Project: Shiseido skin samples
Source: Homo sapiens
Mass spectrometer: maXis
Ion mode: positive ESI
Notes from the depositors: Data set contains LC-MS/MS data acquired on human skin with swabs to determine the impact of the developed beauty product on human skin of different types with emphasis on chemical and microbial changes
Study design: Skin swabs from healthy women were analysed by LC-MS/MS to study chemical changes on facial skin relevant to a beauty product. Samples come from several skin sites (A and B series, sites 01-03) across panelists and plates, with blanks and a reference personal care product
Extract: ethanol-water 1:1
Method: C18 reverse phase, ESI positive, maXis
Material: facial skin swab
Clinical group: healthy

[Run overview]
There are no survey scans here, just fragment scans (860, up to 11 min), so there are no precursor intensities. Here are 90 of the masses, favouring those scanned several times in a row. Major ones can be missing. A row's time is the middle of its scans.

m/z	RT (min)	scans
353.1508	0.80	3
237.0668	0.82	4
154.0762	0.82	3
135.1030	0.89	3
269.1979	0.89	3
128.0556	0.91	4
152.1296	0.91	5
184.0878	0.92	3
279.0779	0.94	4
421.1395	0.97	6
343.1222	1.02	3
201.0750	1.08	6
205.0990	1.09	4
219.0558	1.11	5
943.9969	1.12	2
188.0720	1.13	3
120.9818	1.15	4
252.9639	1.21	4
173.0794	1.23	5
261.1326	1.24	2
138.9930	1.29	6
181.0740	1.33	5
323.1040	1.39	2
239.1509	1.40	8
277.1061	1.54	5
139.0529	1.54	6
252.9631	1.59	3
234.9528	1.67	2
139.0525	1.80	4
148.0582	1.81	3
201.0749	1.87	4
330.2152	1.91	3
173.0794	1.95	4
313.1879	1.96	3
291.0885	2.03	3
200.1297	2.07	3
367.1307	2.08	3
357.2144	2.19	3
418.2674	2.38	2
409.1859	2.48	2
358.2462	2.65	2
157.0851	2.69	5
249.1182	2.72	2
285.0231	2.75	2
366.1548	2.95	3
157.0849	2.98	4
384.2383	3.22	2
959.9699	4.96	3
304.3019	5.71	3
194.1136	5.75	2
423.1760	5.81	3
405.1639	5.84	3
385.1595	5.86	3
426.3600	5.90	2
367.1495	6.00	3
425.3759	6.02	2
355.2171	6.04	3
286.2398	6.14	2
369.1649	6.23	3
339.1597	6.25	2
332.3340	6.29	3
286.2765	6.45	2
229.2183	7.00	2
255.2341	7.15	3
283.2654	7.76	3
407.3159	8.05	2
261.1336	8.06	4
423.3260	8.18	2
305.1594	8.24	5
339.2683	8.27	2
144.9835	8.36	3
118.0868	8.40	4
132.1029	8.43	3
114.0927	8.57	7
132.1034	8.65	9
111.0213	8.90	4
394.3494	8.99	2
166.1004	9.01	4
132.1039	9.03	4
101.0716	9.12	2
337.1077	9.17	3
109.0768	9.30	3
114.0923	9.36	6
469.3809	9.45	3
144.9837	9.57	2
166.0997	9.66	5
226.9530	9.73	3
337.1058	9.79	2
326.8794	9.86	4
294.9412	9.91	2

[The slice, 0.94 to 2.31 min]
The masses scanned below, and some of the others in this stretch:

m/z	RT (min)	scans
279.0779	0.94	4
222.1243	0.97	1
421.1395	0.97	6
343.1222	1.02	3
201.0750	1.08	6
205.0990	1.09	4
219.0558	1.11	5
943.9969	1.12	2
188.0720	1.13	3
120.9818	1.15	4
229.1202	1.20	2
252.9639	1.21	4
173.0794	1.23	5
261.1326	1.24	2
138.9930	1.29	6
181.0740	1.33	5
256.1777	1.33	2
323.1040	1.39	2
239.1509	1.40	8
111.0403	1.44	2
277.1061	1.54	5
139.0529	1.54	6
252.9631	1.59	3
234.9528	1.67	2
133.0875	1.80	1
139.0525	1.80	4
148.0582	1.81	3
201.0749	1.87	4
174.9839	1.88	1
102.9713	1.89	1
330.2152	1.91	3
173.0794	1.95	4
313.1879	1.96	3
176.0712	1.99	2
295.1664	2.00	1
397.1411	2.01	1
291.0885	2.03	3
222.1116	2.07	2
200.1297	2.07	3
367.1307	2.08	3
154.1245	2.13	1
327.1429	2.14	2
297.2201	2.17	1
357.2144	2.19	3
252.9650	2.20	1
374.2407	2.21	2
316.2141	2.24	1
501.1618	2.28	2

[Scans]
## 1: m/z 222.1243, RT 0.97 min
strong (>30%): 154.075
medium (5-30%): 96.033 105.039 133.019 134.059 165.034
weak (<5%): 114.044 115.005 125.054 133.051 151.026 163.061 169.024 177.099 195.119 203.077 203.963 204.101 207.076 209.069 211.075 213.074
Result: Tentative formulas, best first: C11H16N3O2+, score 0.10. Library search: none.

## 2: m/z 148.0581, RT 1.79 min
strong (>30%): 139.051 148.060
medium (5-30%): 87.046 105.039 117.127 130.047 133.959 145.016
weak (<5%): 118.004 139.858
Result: Neutral losses: H2O to 130.047. No confident formula. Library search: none.

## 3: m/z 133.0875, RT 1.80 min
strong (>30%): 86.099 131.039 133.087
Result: Best ion formula, uncertain: C6H13O3+. This scan alone may not settle the call.

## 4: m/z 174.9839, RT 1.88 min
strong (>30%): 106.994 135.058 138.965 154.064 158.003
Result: Reads as inorganic or metal-containing ion. This scan alone may not settle the call.

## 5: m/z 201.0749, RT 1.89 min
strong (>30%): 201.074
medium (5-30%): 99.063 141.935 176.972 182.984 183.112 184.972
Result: Reads as inorganic or metal-containing ion. This scan alone may not settle the call.

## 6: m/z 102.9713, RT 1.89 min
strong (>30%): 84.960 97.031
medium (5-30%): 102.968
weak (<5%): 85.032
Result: Reads as inorganic or metal-containing ion. This scan alone may not settle the call.

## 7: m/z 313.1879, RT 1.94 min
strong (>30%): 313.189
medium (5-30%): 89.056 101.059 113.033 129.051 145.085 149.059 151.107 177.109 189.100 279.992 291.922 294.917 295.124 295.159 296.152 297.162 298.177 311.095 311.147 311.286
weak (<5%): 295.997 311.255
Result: Best ion formula, uncertain: C13H29O8+. This scan alone may not settle the call. Much of the strong signal is not assigned to this ion.

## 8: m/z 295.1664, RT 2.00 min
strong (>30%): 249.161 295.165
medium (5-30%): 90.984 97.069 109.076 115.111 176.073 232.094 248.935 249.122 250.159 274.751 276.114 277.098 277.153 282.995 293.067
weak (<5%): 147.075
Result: [M+H]+ of C15H22N2O4; a weak lead is H-Tyr-Leu-OH, CC(C)CC(NC(=O)C(N)Cc1ccc(O)cc1)C(=O)O or something close to it. This scan alone may not settle the call.
Chance of each structure for C15H22N2O4 [M+H]+:
  H-Tyr-Leu-OH, CC(C)CC(NC(=O)C(N)Cc1ccc(O)cc1)C(=O)O: 0.10
  other: 0.90
Fragment ions:
  295.165: precursor
  277.153: C15H21N2O3+ (loss of H2O)
  249.161: C14H21N2O2+ (loss of CH2O2)
  249.122: C13H17N2O3+ (loss of C2H6O)
  232.094: C13H14NO3+
  176.073: C10H10NO2+
  147.075: C5H11N2O3+
  115.111: C7H15O+
  109.076: C6H9N2+

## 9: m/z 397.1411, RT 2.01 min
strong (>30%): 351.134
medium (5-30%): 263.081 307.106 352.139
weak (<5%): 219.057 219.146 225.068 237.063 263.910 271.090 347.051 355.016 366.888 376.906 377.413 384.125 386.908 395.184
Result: Neutral losses: CH2O2 to 351.134. Tentative formulas, best first: C21H21N2O6+, score 0.73. Top candidate: [M+H]+ of C21H20N2O6. If C21H21N2O6+: fragments: 351.134 C20H19N2O4+, 307.106 C18H15N2O3+, 263.081 C16H11N2O2+. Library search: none.

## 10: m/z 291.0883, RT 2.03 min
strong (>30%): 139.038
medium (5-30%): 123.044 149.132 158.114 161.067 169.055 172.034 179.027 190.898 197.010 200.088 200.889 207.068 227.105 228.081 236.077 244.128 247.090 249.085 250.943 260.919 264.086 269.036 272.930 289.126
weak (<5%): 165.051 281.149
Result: Likely formula C15H14O6 ([M+H]+, ion C15H15O6+).

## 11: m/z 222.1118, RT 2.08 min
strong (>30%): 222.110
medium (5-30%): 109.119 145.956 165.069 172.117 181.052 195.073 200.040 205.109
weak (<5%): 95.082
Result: The ion is C10H17NNaO3+. This ion alone may not settle the call.

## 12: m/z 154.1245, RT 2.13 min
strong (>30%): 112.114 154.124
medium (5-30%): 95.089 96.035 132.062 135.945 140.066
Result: Best ion formula, uncertain: C9H16NO+. Possibly formed in the source.

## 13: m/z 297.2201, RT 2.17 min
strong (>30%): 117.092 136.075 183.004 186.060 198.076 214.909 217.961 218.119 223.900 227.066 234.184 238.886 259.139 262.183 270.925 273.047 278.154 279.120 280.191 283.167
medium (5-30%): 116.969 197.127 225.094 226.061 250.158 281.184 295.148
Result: Best ion formula, uncertain: C16H29N2O3+. This scan alone may not settle the call.

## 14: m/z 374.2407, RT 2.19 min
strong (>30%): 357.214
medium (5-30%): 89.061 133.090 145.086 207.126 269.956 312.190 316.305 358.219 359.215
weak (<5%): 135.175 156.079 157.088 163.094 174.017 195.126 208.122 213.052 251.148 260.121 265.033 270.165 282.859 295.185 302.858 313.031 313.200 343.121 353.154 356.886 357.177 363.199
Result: Neutral losses: NH3 to 357.214. By mass alone: 89.061 C4H9O2+. Tentative formulas, best first: C19H33N3NaO3+, score 0.11. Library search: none.

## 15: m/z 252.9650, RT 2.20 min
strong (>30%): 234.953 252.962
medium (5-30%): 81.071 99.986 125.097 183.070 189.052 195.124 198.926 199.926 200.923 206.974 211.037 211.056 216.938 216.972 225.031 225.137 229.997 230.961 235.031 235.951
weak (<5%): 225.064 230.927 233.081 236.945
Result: Reads as inorganic or metal-containing ion. This scan alone may not settle the call.

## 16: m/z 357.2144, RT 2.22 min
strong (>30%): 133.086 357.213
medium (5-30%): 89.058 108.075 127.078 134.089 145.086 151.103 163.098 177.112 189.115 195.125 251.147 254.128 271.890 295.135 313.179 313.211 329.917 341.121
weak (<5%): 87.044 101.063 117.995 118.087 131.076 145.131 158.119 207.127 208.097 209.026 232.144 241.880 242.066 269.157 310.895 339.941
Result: Best ion formula, uncertain: C15H33O9+. This scan alone may not settle the call.

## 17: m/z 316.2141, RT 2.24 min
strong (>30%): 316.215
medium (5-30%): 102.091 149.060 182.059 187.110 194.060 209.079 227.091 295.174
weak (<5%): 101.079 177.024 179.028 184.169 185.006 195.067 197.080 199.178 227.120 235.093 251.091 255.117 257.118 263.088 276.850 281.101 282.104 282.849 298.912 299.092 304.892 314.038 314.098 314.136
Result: Best ion formula, uncertain: C16H30NO5+. This scan alone may not settle the call.

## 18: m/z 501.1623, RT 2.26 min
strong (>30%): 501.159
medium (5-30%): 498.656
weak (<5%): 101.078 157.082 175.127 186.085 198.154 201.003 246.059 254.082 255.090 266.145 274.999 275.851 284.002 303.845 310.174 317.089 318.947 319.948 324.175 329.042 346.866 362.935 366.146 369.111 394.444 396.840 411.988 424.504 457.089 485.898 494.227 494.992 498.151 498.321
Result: Best ion formula, uncertain: C20H30NaO13+. This ion alone may not settle the call.

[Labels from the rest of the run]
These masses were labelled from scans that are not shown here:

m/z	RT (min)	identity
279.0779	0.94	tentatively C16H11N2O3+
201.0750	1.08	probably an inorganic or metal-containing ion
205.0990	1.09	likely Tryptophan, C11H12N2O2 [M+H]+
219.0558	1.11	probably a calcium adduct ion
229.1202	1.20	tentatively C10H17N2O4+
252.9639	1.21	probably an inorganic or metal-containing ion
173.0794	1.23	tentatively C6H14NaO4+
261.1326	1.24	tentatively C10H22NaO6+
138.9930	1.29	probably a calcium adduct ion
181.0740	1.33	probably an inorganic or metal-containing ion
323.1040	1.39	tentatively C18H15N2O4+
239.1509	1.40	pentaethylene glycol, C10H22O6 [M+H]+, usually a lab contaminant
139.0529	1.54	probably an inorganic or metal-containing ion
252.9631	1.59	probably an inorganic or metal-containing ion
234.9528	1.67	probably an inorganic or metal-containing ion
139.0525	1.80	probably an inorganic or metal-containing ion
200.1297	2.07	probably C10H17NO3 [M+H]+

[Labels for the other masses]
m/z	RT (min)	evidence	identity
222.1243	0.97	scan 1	no label
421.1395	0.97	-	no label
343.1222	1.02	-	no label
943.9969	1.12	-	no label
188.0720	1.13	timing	probably [M+H-NH3]+ of the molecule that gives 205.0990 (likely Tryptophan)
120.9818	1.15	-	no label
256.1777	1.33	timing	probably [M+NH4]+ of the molecule that gives 239.1509 (pentaethylene glycol), usually a lab contaminant
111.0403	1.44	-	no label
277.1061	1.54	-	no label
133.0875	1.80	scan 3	tentatively C6H13O3+
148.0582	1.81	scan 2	no label
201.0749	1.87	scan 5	probably an inorganic or metal-containing ion
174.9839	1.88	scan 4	probably an inorganic or metal-containing ion
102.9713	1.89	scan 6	probably an inorganic or metal-containing ion
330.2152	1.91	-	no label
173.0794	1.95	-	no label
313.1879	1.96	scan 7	tentatively C13H29O8+ (the spectrum may be mixed)
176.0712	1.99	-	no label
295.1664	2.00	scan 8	tentatively H-Tyr-Leu-OH or an isomer, C15H22N2O4 [M+H]+
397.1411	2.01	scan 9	no label
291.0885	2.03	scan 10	probably C15H14O6 [M+H]+
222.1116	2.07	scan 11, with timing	probably [M+Na]+ of the molecule that gives 200.1297 (C10H17NO3)
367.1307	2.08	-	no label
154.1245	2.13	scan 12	tentatively C9H16NO+
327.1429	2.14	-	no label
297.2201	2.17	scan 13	tentatively C16H29N2O3+
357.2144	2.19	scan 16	tentatively C15H33O9+
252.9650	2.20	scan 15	probably an inorganic or metal-containing ion
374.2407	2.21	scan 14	no label
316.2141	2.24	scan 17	tentatively C16H30NO5+
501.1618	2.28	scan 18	tentatively C20H30NaO13+

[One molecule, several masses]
- At 1.09 min, 2 masses probably come from one molecule, likely Tryptophan (C11H12N2O2): 205.0990 [M+H]+ and 188.0720 [M+H-NH3]+.
- At 1.40 min, 2 masses probably come from one molecule, pentaethylene glycol (C10H22O6), usually a lab contaminant: 239.1509 [M+H]+ and 256.1777 [M+NH4]+.
- At 2.07 min, 2 masses probably come from one molecule, C10H17NO3: 200.1297 [M+H]+ and 222.1116 [M+Na]+.